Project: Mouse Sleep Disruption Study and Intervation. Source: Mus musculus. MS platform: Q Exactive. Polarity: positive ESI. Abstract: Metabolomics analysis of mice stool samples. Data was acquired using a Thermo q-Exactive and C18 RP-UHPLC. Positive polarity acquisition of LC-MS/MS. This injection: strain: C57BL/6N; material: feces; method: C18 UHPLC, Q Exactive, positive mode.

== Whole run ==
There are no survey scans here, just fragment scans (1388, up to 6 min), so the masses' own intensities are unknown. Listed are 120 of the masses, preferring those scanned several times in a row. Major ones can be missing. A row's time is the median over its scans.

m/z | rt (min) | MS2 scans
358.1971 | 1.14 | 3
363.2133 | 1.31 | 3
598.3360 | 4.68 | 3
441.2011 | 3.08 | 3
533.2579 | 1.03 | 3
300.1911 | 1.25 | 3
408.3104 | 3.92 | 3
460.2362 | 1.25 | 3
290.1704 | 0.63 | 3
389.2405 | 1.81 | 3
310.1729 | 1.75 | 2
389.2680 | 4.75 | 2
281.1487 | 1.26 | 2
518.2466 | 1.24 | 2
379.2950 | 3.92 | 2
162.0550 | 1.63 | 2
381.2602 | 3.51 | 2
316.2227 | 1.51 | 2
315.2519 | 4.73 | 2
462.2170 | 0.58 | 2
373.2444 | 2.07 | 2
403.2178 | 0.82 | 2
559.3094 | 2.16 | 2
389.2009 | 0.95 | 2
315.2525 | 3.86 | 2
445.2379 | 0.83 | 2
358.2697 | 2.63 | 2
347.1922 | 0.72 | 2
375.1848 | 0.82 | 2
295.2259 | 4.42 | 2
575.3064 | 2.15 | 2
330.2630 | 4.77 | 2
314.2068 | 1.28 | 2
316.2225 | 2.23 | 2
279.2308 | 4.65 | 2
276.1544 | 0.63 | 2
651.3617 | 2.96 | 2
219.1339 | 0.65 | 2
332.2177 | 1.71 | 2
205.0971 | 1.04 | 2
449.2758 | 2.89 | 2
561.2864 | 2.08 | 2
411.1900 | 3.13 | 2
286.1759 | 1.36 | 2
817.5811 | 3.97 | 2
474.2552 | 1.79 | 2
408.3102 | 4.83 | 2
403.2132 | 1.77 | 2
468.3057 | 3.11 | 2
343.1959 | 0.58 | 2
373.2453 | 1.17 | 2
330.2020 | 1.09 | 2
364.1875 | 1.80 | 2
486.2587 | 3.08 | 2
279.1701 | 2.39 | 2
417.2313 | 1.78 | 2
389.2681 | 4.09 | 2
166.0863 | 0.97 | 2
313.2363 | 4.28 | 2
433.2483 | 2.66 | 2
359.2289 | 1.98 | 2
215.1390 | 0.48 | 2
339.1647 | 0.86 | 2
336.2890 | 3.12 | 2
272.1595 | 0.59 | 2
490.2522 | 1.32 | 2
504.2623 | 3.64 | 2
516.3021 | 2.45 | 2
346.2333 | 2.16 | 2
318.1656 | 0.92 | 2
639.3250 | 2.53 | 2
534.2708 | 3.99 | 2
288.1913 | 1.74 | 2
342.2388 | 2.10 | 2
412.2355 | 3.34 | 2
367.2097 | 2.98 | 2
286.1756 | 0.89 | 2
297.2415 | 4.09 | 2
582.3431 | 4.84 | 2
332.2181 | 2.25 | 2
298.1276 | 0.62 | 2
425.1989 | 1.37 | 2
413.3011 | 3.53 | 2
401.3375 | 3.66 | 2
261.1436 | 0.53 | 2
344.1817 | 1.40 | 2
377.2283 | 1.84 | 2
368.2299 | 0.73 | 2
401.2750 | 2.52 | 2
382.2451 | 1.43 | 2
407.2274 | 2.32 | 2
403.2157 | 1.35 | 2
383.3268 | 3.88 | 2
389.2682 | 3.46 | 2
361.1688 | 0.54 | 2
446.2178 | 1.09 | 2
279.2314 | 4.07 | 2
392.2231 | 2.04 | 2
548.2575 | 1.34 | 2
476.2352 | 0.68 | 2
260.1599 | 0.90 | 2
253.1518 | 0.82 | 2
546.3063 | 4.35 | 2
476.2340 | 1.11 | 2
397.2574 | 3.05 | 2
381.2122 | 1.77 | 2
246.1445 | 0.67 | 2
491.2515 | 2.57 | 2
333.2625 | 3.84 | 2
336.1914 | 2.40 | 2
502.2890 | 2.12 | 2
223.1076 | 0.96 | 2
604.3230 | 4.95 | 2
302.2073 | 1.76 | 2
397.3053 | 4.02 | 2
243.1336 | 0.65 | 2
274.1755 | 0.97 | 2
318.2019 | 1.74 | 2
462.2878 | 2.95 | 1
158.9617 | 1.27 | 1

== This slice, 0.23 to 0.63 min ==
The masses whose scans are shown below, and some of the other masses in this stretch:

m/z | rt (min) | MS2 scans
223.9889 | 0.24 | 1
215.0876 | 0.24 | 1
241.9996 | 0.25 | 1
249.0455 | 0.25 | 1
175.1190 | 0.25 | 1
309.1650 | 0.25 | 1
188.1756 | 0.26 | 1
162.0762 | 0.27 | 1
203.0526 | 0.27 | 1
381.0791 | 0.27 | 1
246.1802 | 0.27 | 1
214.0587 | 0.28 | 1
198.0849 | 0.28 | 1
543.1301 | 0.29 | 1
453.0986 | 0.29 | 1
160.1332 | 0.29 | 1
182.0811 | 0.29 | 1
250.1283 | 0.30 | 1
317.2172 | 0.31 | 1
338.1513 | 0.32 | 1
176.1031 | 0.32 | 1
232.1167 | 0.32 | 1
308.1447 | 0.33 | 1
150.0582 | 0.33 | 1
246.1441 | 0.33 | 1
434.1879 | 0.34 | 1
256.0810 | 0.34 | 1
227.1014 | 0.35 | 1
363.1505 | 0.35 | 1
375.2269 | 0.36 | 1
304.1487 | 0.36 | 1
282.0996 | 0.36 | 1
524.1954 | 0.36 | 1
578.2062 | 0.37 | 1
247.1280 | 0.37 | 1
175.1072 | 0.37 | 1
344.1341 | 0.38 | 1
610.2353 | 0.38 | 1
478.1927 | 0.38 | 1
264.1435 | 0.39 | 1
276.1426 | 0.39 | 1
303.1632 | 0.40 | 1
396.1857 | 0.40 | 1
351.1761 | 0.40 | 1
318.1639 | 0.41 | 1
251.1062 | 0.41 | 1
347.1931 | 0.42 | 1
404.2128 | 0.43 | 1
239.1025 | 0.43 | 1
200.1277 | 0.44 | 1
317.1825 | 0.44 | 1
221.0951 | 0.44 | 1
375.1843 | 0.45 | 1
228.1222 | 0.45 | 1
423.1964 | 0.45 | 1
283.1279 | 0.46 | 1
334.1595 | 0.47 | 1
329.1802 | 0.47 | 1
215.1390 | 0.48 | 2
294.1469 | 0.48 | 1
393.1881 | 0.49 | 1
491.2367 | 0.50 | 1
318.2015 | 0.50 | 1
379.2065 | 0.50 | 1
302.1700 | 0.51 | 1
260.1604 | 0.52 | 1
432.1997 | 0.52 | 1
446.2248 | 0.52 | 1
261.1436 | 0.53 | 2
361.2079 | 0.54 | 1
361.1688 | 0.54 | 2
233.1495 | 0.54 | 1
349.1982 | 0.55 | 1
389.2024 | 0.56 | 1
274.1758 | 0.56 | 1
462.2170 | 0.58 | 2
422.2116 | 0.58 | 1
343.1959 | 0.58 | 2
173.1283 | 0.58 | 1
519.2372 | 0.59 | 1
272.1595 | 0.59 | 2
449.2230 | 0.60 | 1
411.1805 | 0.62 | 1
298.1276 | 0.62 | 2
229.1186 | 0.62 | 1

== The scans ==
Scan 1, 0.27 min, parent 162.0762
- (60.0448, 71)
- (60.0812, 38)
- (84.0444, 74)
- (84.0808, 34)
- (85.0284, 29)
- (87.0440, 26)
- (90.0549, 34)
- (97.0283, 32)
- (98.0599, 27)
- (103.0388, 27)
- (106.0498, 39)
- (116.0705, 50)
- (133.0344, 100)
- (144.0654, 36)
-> Composition C6H12NO4+; not identified further.
Peak assignments:
60.0448 = C2H6NO+
60.0812 = C3H10N+
84.0444 = C4H6NO+
84.0808 = C5H10N+
85.0284 = C4H5O2+
87.0440 = C4H7O2+
90.0549 = C3H8NO2+
97.0283 = C5H5O2+
98.0599 = C5H8NO+
103.0388 = C4H7O3+
106.0498 = C3H8NO3+
116.0705 = C5H10NO2+
144.0654 = C6H10NO3+

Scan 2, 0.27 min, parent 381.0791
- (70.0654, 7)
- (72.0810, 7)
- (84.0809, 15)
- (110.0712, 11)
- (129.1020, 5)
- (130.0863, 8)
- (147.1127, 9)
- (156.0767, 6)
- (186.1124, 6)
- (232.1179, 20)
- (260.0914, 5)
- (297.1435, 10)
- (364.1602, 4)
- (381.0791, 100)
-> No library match. No confident formula. By mass alone: 147.1127 C6H15N2O2+, 130.0863 C6H12NO2+, 84.0809 C5H10N+, 72.0810 C4H10N+, 70.0654 C4H8N+. Often a marker: 84.0809 (lysine or pipecolate immonium), 70.0654 (proline immonium); isomers are possible.

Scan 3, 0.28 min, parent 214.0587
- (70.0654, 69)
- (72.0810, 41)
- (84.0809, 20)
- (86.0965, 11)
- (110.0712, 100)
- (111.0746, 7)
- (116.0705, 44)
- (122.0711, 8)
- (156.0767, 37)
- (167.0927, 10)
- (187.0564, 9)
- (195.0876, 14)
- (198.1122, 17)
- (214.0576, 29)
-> Ion formula probably C6H13KN3O3+.
Peak assignments:
70.0654 = C4H8N+
72.0810 = C4H10N+
84.0809 = C5H10N+
86.0965 = C5H12N+
110.0712 = C5H8N3+
116.0705 = C5H10NO2+
122.0711 = C6H8N3+
156.0767 = C6H10N3O2+
214.0576 = C6H13KN3O3+ (precursor)
Chance of each structure for C6H13N3O3 [M+K]+:
Citrulline, NC(=O)NCCCC(N)C(=O)O, p=43%
not listed, p=57%

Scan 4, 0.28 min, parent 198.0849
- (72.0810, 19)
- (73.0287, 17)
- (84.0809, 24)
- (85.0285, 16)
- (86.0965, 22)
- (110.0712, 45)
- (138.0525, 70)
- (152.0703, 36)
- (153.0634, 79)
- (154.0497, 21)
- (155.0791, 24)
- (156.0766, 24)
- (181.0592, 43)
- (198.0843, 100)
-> [M+Na]+ of C6H13N3O3, probably Citrulline, NC(=O)NCCCC(N)C(=O)O.
Peak assignments:
72.0810 = C4H10N+
73.0287 = C3H5O2+
84.0809 = C5H10N+
85.0285 = C4H5O2+
86.0965 = C5H12N+
110.0712 = C5H8N3+
138.0525 = C5H9NNaO2+
153.0634 = C5H10N2NaO2+
155.0791 = C5H12N2NaO2+
156.0766 = C6H10N3O2+
181.0592 = C6H10N2NaO3+
198.0843 = C6H13N3NaO3+ (precursor)
Chance of each structure for C6H13N3O3 [M+Na]+:
Citrulline, NC(=O)NCCCC(N)C(=O)O, p=80%
not listed, p=20%

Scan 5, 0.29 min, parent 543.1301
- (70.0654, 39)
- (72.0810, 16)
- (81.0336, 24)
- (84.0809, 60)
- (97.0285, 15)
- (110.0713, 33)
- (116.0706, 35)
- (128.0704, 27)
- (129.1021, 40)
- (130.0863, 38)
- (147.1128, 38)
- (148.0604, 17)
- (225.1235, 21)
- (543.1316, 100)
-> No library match. No confident formula. By mass alone: 147.1128 C6H15N2O2+, 130.0863 C6H12NO2+, 116.0706 C5H10NO2+, 97.0285 C5H5O2+, 84.0809 C5H10N+, 81.0336 C5H5O+, 72.0810 C4H10N+, 70.0654 C4H8N+. Often a marker: 84.0809 (lysine or pipecolate immonium), 70.0654 (proline immonium); isomers are possible.

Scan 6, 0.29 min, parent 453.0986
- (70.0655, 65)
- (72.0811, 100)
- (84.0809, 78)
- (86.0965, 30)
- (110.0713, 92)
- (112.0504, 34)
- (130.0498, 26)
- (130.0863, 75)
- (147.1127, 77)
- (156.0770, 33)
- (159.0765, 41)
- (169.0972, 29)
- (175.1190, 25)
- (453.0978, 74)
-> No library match. No confident formula. By mass alone: 169.0972 C8H13N2O2+, 159.0765 C6H11N2O3+, 147.1127 C6H15N2O2+, 130.0863 C6H12NO2+, 130.0498 C5H8NO3+, 112.0504 C4H6N3O+, 86.0965 C5H12N+, 84.0809 C5H10N+, 72.0811 C4H10N+, 70.0655 C4H8N+. Often a marker: 86.0965 (leucine or isoleucine immonium), 84.0809 (lysine or pipecolate immonium), 70.0655 (proline immonium); isomers are possible.

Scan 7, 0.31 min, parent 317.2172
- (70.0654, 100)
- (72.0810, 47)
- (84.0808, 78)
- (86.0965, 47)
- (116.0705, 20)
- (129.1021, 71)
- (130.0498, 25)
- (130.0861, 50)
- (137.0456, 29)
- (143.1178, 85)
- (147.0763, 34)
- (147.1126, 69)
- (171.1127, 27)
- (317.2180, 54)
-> C14H29N4O4+; most likely C14H28N4O4 as [M+H]+. No structure assigned.
Peak assignments:
70.0654 = C4H8N+
72.0810 = C4H10N+
84.0808 = C5H10N+
86.0965 = C5H12N+
116.0705 = C5H10NO2+
130.0498 = C5H8NO3+
130.0861 = C6H12NO2+
137.0456 = C5H5N4O+
143.1178 = C7H15N2O+
147.0763 = C5H11N2O3+
147.1126 = C6H15N2O2+
171.1127 = C8H15N2O2+
317.2180 = C14H29N4O4+ (precursor)
Chance of each structure for C14H28N4O4 [M+H]+:
leucylglycyllysine, CC(C)CC(N)C(=O)NCC(=O)NC(CCCCN)C(=O)O, p=9%
isoleucylglycyllysine, CCC(C)C(N)C(=O)NCC(=O)NC(CCCCN)C(=O)O, p=7%
glycylisoleucyllysine, CCC(C)C(NC(=O)CN)C(=O)NC(CCCCN)C(=O)O, p=4%
not listed, p=80%

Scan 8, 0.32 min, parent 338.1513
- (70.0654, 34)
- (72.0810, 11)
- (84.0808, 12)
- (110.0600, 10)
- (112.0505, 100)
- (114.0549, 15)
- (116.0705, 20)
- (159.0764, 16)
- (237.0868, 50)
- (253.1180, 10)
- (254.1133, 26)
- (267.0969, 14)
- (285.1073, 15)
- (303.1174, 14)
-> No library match. Formula candidates: C16H21FN3O4+, score 0.85. Top candidate: [M+H]+ of C16H20FN3O4. Under C16H21FN3O4+: fragments: 254.1133 C11H16N3O4+, 253.1180 C12H17N2O4+, 237.0868 C11H13N2O4+, 159.0764 C6H11N2O3+, 116.0705 C5H10NO2+, 112.0505 C4H6N3O+, 110.0600 C6H8NO+, 84.0808 C5H10N+, 72.0810 C4H10N+, 70.0654 C4H8N+.

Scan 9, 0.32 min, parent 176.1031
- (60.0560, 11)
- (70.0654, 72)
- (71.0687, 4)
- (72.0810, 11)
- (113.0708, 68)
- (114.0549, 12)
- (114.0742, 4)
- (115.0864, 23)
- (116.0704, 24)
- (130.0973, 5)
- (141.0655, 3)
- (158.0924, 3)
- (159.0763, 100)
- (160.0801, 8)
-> Elutes with scan 4, and together they fit one molecule, C6H13N3O3, as [M+Na]+ there and [M+H]+ here. [M+H]+ of Citrulline (C6H13N3O3); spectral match. NC(=O)NCCCC(N)C(=O)O Stereochemistry is not determined.
Peak assignments:
70.0654 = C4H8N+
113.0708 = C5H9N2O+
114.0549 = C5H8NO2+
115.0864 = C5H11N2O+
116.0704 = C5H10NO2+
130.0973 = C5H12N3O+
141.0655 = C6H9N2O2+
159.0763 = C6H11N2O3+

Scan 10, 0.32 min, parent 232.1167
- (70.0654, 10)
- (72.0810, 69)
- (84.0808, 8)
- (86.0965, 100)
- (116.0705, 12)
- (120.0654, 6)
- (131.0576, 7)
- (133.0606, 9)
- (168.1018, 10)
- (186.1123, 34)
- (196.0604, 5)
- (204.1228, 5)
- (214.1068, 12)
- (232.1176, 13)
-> C10H18NO5+; most likely C10H17NO5 as [M+H]+. No structure assigned. Class: Carboxylic acids and derivatives. This scan alone may not settle the call.
Peak assignments:
70.0654 = C4H8N+
72.0810 = C4H10N+
84.0808 = C5H10N+
86.0965 = C5H12N+
116.0705 = C5H10NO2+
168.1018 = C9H14NO2+
186.1123 = C9H16NO3+
204.1228 = C9H18NO4+
214.1068 = C10H16NO4+
232.1176 = C10H18NO5+ (precursor)

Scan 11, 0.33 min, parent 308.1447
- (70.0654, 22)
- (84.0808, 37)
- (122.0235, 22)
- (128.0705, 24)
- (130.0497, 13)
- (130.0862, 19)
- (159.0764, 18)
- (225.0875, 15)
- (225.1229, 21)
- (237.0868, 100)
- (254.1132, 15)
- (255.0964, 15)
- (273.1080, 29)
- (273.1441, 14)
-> Ion formula probably C11H22N3O7+. This ion alone may not settle the call.
Peak assignments:
70.0654 = C4H8N+
84.0808 = C5H10N+
122.0235 = C6H4NO2+
128.0705 = C6H10NO2+
130.0497 = C5H8NO3+
130.0862 = C6H12NO2+
159.0764 = C6H11N2O3+
225.0875 = C10H13N2O4+
237.0868 = C11H13N2O4+
254.1132 = C11H16N3O4+
255.0964 = C11H15N2O5+
273.1080 = C11H17N2O6+

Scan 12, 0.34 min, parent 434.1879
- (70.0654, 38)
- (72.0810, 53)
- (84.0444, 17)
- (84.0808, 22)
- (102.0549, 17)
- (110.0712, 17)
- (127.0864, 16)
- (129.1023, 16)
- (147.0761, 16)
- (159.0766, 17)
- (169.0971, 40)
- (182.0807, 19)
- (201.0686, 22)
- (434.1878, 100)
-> C17H32N5O4S2+; most likely C17H31N5O4S2 as [M+H]+. No structure assigned. This scan alone may not settle the call.
Peak assignments:
70.0654 = C4H8N+
72.0810 = C4H10N+
84.0444 = C4H6NO+
84.0808 = C5H10N+
102.0549 = C4H8NO2+
110.0712 = C5H8N3+
127.0864 = C6H11N2O+
147.0761 = C5H11N2O3+
159.0766 = C6H11N2O3+
169.0971 = C8H13N2O2+
182.0807 = C9H12NO3+
434.1878 = C17H32N5O4S2+ (precursor)

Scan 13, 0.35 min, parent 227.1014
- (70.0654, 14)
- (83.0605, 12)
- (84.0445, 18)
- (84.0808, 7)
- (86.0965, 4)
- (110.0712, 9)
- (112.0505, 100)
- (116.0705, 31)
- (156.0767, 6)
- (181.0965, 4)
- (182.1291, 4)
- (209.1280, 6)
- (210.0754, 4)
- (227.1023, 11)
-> C10H15N2O4+; most likely C10H14N2O4 as [M+H]+. No structure assigned.

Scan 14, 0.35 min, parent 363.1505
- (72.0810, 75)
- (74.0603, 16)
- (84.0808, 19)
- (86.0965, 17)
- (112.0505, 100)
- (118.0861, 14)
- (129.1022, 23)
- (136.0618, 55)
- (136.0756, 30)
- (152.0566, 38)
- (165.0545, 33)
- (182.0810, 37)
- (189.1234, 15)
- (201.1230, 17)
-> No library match. No confident formula. By mass alone: 118.0861 C5H12NO2+, 86.0965 C5H12N+, 84.0808 C5H10N+, 74.0603 C3H8NO+, 72.0810 C4H10N+. Often a marker: 86.0965 (leucine or isoleucine immonium), 84.0808 (lysine or pipecolate immonium); isomers are possible.

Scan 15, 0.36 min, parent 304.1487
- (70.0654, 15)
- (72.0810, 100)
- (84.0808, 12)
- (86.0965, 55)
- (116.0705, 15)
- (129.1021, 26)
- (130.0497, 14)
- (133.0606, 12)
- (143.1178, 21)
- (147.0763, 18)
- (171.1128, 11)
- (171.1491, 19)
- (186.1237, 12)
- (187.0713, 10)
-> [M+H]+ of C12H21N3O6; a weak lead is Val-Gly-Glu, CC(C)C(N)C(=O)NCC(=O)NC(CCC(=O)O)C(=O)O or something close to it.
Peak assignments:
70.0654 = C4H8N+
72.0810 = C4H10N+
84.0808 = C5H10N+
86.0965 = C5H12N+
116.0705 = C5H10NO2+
130.0497 = C5H8NO3+
133.0606 = C4H9N2O3+
143.1178 = C7H15N2O+
147.0763 = C5H11N2O3+
171.1128 = C8H15N2O2+
171.1491 = C9H19N2O+
186.1237 = C8H16N3O2+
187.0713 = C7H11N2O4+
Chance of each structure for C12H21N3O6 [M+H]+:
Val-Gly-Glu, CC(C)C(N)C(=O)NCC(=O)NC(CCC(=O)O)C(=O)O, p=43%
Gly-Val-Glu, CC(C)C(NC(=O)CN)C(=O)NC(CCC(=O)O)C(=O)O, p=3%
not listed, p=54%

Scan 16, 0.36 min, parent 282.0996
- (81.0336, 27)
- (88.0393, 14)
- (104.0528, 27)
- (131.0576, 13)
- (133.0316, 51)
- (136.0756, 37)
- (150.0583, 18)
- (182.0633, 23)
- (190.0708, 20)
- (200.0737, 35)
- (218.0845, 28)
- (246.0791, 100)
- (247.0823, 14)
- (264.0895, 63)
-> C10H20NO6S+; most likely C10H19NO6S as [M+H]+. No structure assigned.
Peak assignments:
81.0336 = C5H5O+
88.0393 = C3H6NO2+
104.0528 = C4H10NS+
133.0316 = C5H9O2S+
136.0756 = C8H10NO+
150.0583 = C5H12NO2S+
182.0633 = C9H12NOS+
190.0708 = C7H12NO5+
200.0737 = C9H14NO2S+
218.0845 = C9H16NO3S+
246.0791 = C10H16NO4S+
264.0895 = C10H18NO5S+
Chance of each structure for C10H19NO6S [M+H]+:
CSCCC(NCC(=O)C(O)C(O)CO)C(=O)O, p=12%
not listed, p=88%

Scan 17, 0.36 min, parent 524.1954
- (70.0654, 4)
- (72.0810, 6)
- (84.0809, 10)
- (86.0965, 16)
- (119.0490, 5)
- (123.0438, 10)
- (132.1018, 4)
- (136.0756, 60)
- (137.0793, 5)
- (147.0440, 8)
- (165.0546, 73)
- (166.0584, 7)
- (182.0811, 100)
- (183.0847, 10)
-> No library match. No confident formula. By mass alone: 86.0965 C5H12N+, 84.0809 C5H10N+, 72.0810 C4H10N+. Often a marker: 86.0965 (leucine or isoleucine immonium); isomers are possible.

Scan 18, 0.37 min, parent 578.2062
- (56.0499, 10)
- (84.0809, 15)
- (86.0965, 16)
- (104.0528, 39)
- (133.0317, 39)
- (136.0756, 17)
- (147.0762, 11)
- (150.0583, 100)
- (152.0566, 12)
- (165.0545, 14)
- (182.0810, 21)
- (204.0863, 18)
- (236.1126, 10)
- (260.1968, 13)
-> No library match. No confident formula. By mass alone: 147.0762 C5H11N2O3+, 136.0756 C8H10NO+, 86.0965 C5H12N+, 84.0809 C5H10N+, 56.0499 C3H6N+. Often a marker: 136.0756 (tyrosine immonium), 86.0965 (leucine or isoleucine immonium), 84.0809 (lysine or pipecolate immonium); isomers are possible.

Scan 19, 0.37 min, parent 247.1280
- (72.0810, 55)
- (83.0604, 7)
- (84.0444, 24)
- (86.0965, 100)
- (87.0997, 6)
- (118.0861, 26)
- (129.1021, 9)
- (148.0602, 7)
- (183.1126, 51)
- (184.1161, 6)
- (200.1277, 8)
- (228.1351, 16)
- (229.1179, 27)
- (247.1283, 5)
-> C10H19N2O5+; most likely C10H18N2O5 as [M+H]+. No structure assigned. Class: Carboxylic acids and derivatives.
Peak assignments:
72.0810 = C4H10N+
83.0604 = C4H7N2+
84.0444 = C4H6NO+
86.0965 = C5H12N+
118.0861 = C5H12NO2+
148.0602 = C5H10NO4+
183.1126 = C9H15N2O2+
229.1179 = C10H17N2O4+
247.1283 = C10H19N2O5+ (precursor)
Chance of each structure for C10H18N2O5 [M+H]+:
Ile-Asp, CCC(C)C(N)C(=O)NC(CC(=O)O)C(=O)O, p=13%
Leu-Asp, CC(C)CC(N)C(=O)NC(CC(=O)O)C(=O)O, p=11%
Asp-Ile, CCC(C)C(NC(=O)C(N)CC(=O)O)C(=O)O, p=7%
not listed, p=69%

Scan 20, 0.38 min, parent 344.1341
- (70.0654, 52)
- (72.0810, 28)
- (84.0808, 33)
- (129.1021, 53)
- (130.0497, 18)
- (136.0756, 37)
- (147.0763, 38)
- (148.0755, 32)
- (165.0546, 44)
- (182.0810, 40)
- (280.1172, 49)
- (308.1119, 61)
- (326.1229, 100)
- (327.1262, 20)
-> [M+H]+ of C15H21NO8; a weak lead is N-Fructosyl tyrosine, O=C(O)C(Cc1ccc(O)cc1)NCC1(O)OC(CO)C(O)C1O or something close to it.
Peak assignments:
70.0654 = C4H8N+
72.0810 = C4H10N+
84.0808 = C5H10N+
130.0497 = C5H8NO3+
136.0756 = C8H10NO+
148.0755 = C9H10NO+
165.0546 = C9H9O3+
182.0810 = C9H12NO3+
280.1172 = C14H18NO5+
308.1119 = C15H18NO6+
326.1229 = C15H20NO7+
Chance of each structure for C15H21NO8 [M+H]+:
N-Fructosyl tyrosine, O=C(O)C(Cc1ccc(O)cc1)NCC1(O)OC(CO)C(O)C1O, p=11%
N-(1-deoxy-fructopyranos-1-yl)-tyrosine betaine, O=C(O)C(Cc1ccc(O)cc1)NCC1(O)OCC(O)C(O)C1O, p=4%
O=C(O)C(Cc1ccc(O)cc1)NC1(CO)OC(CO)C(O)C1O, p=4%
not listed, p=81%

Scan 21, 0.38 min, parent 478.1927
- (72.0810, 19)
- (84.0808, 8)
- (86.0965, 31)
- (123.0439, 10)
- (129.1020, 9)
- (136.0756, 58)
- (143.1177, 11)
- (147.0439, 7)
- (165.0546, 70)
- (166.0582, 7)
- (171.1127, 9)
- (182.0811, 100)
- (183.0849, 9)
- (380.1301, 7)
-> Ion formula probably C20H32NO12+.
Peak assignments:
72.0810 = C4H10N+
84.0808 = C5H10N+
86.0965 = C5H12N+
123.0439 = C7H7O2+
136.0756 = C8H10NO+
147.0439 = C9H7O2+
165.0546 = C9H9O3+
182.0811 = C9H12NO3+

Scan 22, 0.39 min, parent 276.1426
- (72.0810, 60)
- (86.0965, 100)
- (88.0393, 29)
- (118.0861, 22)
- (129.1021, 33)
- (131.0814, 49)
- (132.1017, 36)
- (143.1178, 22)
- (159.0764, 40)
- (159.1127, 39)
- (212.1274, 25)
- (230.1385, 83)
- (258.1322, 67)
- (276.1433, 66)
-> Ion formula probably C12H22NO6+. This scan alone may not settle the call.
Peak assignments:
72.0810 = C4H10N+
86.0965 = C5H12N+
88.0393 = C3H6NO2+
118.0861 = C5H12NO2+
132.1017 = C6H14NO2+
212.1274 = C11H18NO3+
230.1385 = C11H20NO4+
258.1322 = C12H20NO5+
276.1433 = C12H22NO6+ (precursor)

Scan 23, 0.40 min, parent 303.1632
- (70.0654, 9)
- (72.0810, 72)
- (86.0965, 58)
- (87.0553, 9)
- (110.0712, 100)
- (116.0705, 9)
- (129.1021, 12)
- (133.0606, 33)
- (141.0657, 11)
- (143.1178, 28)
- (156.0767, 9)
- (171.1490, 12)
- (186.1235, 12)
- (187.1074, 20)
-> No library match. No confident formula. By mass alone: 116.0705 C5H10NO2+, 87.0553 C3H7N2O+, 86.0965 C5H12N+, 72.0810 C4H10N+, 70.0654 C4H8N+. Often a marker: 86.0965 (leucine or isoleucine immonium); isomers are possible.

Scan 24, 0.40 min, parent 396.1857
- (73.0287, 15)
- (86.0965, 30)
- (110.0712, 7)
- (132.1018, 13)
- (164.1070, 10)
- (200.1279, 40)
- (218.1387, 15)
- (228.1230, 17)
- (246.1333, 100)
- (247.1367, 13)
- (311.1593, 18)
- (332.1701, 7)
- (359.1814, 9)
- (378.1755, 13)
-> C16H30NO10+; most likely C16H29NO10 as [M+H]+. No structure assigned.
Peak assignments:
73.0287 = C3H5O2+
86.0965 = C5H12N+
132.1018 = C6H14NO2+
164.1070 = C10H14NO+
200.1279 = C10H18NO3+
218.1387 = C10H20NO4+
228.1230 = C11H18NO4+
246.1333 = C11H20NO5+
332.1701 = C15H26NO7+
378.1755 = C16H28NO9+

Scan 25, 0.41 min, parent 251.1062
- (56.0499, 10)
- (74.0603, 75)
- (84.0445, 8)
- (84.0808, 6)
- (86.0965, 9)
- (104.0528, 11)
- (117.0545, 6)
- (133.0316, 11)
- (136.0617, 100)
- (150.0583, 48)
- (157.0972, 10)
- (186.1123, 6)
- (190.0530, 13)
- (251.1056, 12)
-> Likely Thr-Met, CSCCC(NC(=O)C(N)C(C)O)C(=O)O or a close isomer (C9H18N2O4S, [M+H]+).
Peak assignments:
56.0499 = C3H6N+
74.0603 = C3H8NO+
84.0445 = C4H6NO+
84.0808 = C5H10N+
86.0965 = C5H12N+
104.0528 = C4H10NS+
117.0545 = C5H9O3+
133.0316 = C5H9O2S+
150.0583 = C5H12NO2S+
157.0972 = C7H13N2O2+
186.1123 = C9H16NO3+
190.0530 = C7H12NO3S+
251.1056 = C9H19N2O4S+ (precursor)

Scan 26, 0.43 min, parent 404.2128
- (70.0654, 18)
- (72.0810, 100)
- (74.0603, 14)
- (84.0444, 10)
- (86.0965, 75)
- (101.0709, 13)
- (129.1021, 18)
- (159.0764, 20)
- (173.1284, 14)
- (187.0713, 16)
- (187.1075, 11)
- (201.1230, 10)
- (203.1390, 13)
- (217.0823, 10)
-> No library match. Formula candidates: C16H30N5O7+, score 0.11. By mass alone: 159.0764 C6H11N2O3+, 101.0709 C4H9N2O+, 86.0965 C5H12N+, 84.0444 C4H6NO+, 74.0603 C3H8NO+, 72.0810 C4H10N+, 70.0654 C4H8N+. Often a marker: 86.0965 (leucine or isoleucine immonium), 70.0654 (proline immonium); isomers are possible.

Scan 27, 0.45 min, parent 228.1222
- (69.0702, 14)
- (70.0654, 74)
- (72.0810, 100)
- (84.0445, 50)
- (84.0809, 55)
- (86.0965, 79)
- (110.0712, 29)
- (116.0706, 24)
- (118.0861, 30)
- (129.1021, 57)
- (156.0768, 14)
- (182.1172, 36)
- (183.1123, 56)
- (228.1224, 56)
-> C11H18NO4+; most likely C11H17NO4 as [M+H]+. No structure assigned.
Peak assignments:
69.0702 = C5H9+
70.0654 = C4H8N+
72.0810 = C4H10N+
84.0445 = C4H6NO+
84.0809 = C5H10N+
86.0965 = C5H12N+
116.0706 = C5H10NO2+
118.0861 = C5H12NO2+
182.1172 = C10H16NO2+
228.1224 = C11H18NO4+ (precursor)
Chance of each structure for C11H17NO4 [M+H]+:
CCC(C)C(NC(=O)C=CC(C)=O)C(=O)O (in silico), p=12%
CC(=O)C=CC(=O)NC(CC(C)C)C(=O)O (in silico), p=3%
not listed, p=85%

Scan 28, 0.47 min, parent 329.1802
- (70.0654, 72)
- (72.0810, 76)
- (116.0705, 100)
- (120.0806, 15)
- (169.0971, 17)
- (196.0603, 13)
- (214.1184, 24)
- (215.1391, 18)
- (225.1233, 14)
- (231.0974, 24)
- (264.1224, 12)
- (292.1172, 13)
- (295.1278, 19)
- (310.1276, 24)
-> C14H25N4O5+; most likely C14H24N4O5 as [M+H]+. No structure assigned.
Peak assignments:
70.0654 = C4H8N+
72.0810 = C4H10N+
116.0705 = C5H10NO2+
169.0971 = C8H13N2O2+
196.0603 = C9H10NO4+
214.1184 = C9H16N3O3+
215.1391 = C10H19N2O3+
225.1233 = C11H17N2O3+
231.0974 = C9H15N2O5+
Chance of each structure for C14H24N4O5 [M+H]+:
Val-Asn-Pro, CC(C)C(N)C(=O)NC(CC(N)=O)C(=O)N1CCCC1C(=O)O, p=47%
not listed, p=53%

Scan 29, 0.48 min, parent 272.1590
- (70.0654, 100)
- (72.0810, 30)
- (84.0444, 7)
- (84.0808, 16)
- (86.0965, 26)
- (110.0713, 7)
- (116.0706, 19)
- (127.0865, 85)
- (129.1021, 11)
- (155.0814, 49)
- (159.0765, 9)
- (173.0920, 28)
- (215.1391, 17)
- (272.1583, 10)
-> [M+H]+ of C12H21N3O4; a weak lead is Gly-Pro-Val, CC(C)C(NC(=O)C1CCCN1C(=O)CN)C(=O)O or something close to it.
Peak assignments:
70.0654 = C4H8N+
72.0810 = C4H10N+
84.0444 = C4H6NO+
84.0808 = C5H10N+
86.0965 = C5H12N+
110.0713 = C5H8N3+
116.0706 = C5H10NO2+
127.0865 = C6H11N2O+
155.0814 = C7H11N2O2+
159.0765 = C6H11N2O3+
173.0920 = C7H13N2O3+
215.1391 = C10H19N2O3+
272.1583 = C12H22N3O4+ (precursor)

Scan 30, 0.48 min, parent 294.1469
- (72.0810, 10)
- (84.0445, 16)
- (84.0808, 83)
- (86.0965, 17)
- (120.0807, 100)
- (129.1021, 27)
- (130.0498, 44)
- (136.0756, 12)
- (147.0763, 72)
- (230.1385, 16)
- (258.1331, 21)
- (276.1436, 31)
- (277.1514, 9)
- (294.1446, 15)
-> C14H20N3O4+; most likely C14H19N3O4 as [M+H]+. No structure assigned.
Peak assignments:
72.0810 = C4H10N+
84.0445 = C4H6NO+
84.0808 = C5H10N+
86.0965 = C5H12N+
130.0498 = C5H8NO3+
136.0756 = C8H10NO+
147.0763 = C5H11N2O3+
294.1446 = C14H20N3O4+ (precursor)

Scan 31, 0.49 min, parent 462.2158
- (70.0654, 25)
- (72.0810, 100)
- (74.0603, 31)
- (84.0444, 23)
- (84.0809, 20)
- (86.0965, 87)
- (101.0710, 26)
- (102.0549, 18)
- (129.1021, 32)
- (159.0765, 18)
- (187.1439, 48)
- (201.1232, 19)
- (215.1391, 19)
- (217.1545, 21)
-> Ion formula probably C18H32N5O9+. This scan alone may not settle the call.
Peak assignments:
70.0654 = C4H8N+
72.0810 = C4H10N+
74.0603 = C3H8NO+
84.0444 = C4H6NO+
84.0809 = C5H10N+
86.0965 = C5H12N+
101.0710 = C4H9N2O+
102.0549 = C4H8NO2+
159.0765 = C6H11N2O3+
187.1439 = C9H19N2O2+
201.1232 = C9H17N2O3+
215.1391 = C10H19N2O3+
217.1545 = C10H21N2O3+

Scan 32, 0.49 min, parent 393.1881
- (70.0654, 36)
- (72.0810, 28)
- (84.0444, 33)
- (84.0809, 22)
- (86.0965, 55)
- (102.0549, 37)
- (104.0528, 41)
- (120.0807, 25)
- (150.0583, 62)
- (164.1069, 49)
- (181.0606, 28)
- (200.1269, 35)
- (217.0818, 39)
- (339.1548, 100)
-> Ion formula probably C16H29N2O9+. This scan alone may not settle the call.
Peak assignments:
70.0654 = C4H8N+
72.0810 = C4H10N+
84.0444 = C4H6NO+
84.0809 = C5H10N+
86.0965 = C5H12N+
102.0549 = C4H8NO2+
164.1069 = C10H14NO+
181.0606 = C8H9N2O3+
200.1269 = C10H18NO3+
217.0818 = C8H13N2O5+
339.1548 = C16H23N2O6+

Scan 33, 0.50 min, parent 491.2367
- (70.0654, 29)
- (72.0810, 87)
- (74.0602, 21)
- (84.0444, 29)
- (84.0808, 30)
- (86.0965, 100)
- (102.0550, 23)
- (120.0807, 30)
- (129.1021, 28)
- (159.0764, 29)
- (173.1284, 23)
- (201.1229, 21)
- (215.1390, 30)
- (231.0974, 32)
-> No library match. Formula candidates: C25H35N2O8+, score 0.11. By mass alone: 159.0764 C6H11N2O3+, 102.0550 C4H8NO2+, 86.0965 C5H12N+, 84.0808 C5H10N+, 84.0444 C4H6NO+, 74.0602 C3H8NO+, 72.0810 C4H10N+, 70.0654 C4H8N+. Often a marker: 86.0965 (leucine or isoleucine immonium), 84.0808 (lysine or pipecolate immonium), 84.0444 (glutamate or glutamine fragment); isomers are possible.

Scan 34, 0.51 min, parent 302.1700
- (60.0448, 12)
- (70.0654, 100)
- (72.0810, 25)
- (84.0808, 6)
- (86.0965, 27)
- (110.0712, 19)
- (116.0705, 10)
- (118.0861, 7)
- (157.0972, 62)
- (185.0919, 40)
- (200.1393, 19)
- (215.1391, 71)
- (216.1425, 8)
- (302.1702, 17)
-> [M+H]+ of C13H23N3O5; a weak lead is Ser-Pro-Val, CC(C)C(NC(=O)C1CCCN1C(=O)C(N)CO)C(=O)O or something close to it.
Peak assignments:
60.0448 = C2H6NO+
70.0654 = C4H8N+
72.0810 = C4H10N+
84.0808 = C5H10N+
86.0965 = C5H12N+
110.0712 = C5H8N3+
116.0705 = C5H10NO2+
118.0861 = C5H12NO2+
157.0972 = C7H13N2O2+
185.0919 = C8H13N2O3+
200.1393 = C9H18N3O2+
215.1391 = C10H19N2O3+
302.1702 = C13H24N3O5+ (precursor)

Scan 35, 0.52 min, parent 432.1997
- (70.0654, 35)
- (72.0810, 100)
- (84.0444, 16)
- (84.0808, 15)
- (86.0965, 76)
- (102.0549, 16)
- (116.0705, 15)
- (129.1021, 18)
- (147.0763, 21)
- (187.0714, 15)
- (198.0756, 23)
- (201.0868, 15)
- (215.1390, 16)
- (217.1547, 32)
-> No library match. No confident formula. By mass alone: 147.0763 C5H11N2O3+, 116.0705 C5H10NO2+, 102.0549 C4H8NO2+, 86.0965 C5H12N+, 84.0808 C5H10N+, 84.0444 C4H6NO+, 72.0810 C4H10N+, 70.0654 C4H8N+. Often a marker: 86.0965 (leucine or isoleucine immonium), 84.0808 (lysine or pipecolate immonium), 84.0444 (glutamate or glutamine fragment); isomers are possible.

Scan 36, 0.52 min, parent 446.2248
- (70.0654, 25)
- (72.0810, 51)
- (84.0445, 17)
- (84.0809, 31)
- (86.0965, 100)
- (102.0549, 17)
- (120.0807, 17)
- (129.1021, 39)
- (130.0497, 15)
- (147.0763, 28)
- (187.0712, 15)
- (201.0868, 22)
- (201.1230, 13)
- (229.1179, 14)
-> C18H32N5O8+; most likely C18H31N5O8 as [M+H]+. No structure assigned.
Peak assignments:
70.0654 = C4H8N+
72.0810 = C4H10N+
84.0445 = C4H6NO+
84.0809 = C5H10N+
86.0965 = C5H12N+
102.0549 = C4H8NO2+
130.0497 = C5H8NO3+
147.0763 = C5H11N2O3+
187.0712 = C7H11N2O4+
201.0868 = C8H13N2O4+
201.1230 = C9H17N2O3+
229.1179 = C10H17N2O4+

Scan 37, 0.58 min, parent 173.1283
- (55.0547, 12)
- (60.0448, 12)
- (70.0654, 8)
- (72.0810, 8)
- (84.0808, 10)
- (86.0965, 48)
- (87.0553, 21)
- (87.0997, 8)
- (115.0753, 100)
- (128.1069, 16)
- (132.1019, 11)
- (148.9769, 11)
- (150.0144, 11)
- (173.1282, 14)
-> Composition C8H17N2O2+; not identified further. Possibly formed in the source.
Peak assignments:
55.0547 = C4H7+
60.0448 = C2H6NO+
70.0654 = C4H8N+
72.0810 = C4H10N+
84.0808 = C5H10N+
86.0965 = C5H12N+
87.0553 = C3H7N2O+
115.0753 = C6H11O2+
128.1069 = C7H14NO+
132.1019 = C6H14NO2+
173.1282 = C8H17N2O2+ (precursor)

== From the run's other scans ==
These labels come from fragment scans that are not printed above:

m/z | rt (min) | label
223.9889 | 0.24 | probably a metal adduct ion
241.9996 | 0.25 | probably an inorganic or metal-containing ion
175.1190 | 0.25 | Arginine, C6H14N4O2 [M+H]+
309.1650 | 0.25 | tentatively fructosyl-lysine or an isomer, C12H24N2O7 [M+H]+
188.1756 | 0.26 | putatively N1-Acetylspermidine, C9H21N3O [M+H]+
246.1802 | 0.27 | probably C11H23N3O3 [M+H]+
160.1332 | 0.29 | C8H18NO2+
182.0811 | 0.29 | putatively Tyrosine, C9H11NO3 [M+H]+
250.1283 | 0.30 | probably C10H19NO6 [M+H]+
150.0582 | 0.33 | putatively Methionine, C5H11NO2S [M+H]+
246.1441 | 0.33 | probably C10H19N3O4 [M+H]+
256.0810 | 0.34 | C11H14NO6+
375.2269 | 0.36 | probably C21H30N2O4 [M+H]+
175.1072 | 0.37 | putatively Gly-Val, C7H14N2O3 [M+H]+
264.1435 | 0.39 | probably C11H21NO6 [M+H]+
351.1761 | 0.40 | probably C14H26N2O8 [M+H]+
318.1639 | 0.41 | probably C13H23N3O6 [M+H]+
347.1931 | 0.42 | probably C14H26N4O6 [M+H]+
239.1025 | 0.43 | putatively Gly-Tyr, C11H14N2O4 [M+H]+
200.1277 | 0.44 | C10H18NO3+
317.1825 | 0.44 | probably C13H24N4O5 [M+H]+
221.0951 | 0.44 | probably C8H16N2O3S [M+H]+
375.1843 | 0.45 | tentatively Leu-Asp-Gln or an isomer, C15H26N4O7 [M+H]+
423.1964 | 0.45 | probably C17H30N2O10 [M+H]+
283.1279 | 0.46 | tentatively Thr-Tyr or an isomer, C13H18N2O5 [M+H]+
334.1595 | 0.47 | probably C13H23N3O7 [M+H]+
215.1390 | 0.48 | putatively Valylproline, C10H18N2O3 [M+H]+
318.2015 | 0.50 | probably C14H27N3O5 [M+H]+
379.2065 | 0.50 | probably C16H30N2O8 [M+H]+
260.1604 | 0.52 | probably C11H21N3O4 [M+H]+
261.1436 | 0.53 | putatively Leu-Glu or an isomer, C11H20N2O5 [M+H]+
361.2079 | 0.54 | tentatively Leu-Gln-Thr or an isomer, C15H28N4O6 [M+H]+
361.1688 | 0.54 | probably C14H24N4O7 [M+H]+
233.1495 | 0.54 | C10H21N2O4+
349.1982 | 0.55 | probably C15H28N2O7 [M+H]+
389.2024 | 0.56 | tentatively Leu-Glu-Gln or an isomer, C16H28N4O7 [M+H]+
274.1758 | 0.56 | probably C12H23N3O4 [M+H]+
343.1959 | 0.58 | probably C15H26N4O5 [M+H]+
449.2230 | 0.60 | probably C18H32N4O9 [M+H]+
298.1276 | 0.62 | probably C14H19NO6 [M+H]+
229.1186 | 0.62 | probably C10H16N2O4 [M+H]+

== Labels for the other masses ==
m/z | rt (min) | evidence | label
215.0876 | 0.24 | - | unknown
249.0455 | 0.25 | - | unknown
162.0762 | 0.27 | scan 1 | C6H12NO4+
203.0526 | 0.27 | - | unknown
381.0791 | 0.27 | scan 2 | unknown
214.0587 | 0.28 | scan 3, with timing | probably [M+K]+ of the molecule that gives 176.1031 (putatively Citrulline)
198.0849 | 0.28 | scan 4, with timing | probably [M+Na]+ of the molecule that gives 176.1031 (putatively Citrulline)
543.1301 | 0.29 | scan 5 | unknown
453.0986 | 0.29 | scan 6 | unknown
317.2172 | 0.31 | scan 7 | probably C14H28N4O4 [M+H]+
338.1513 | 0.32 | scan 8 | unknown
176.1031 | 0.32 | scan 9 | putatively Citrulline, C6H13N3O3 [M+H]+
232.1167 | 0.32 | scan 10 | probably C10H17NO5 [M+H]+
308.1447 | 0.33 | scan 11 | tentatively C11H22N3O7+
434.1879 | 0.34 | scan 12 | probably C17H31N5O4S2 [M+H]+
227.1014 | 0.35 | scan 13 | probably C10H14N2O4 [M+H]+
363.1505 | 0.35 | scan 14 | unknown
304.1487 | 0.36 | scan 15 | tentatively Val-Gly-Glu or an isomer, C12H21N3O6 [M+H]+
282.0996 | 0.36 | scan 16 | probably C10H19NO6S [M+H]+
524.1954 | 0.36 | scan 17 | unknown
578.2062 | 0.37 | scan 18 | unknown
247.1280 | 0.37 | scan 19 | probably C10H18N2O5 [M+H]+
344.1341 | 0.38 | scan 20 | tentatively N-Fructosyl tyrosine or an isomer, C15H21NO8 [M+H]+
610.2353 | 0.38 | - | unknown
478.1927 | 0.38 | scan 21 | tentatively C20H32NO12+
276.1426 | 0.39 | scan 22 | tentatively C12H22NO6+
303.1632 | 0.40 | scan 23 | unknown
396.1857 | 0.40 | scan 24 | probably C16H29NO10 [M+H]+
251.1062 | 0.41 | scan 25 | likely Thr-Met or an isomer, C9H18N2O4S [M+H]+
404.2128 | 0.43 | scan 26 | unknown
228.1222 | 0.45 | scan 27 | probably C11H17NO4 [M+H]+
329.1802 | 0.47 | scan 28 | probably C14H24N4O5 [M+H]+
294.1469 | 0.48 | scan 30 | probably C14H19N3O4 [M+H]+
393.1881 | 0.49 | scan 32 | tentatively C16H29N2O9+
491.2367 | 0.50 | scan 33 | unknown
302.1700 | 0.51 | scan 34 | tentatively Ser-Pro-Val or an isomer, C13H23N3O5 [M+H]+
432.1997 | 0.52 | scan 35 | unknown
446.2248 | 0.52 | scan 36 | probably C18H31N5O8 [M+H]+
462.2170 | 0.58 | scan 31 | tentatively C18H32N5O9+
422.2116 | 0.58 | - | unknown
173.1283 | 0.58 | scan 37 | C8H17N2O2+
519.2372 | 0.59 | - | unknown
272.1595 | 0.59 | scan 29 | tentatively Gly-Pro-Val or an isomer, C12H21N3O4 [M+H]+
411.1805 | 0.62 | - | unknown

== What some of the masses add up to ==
- At 0.32 min, 3 masses probably come from one molecule, putatively Citrulline (C6H13N3O3): 176.1031 [M+H]+, 198.0849 [M+Na]+ and 214.0587 [M+K]+.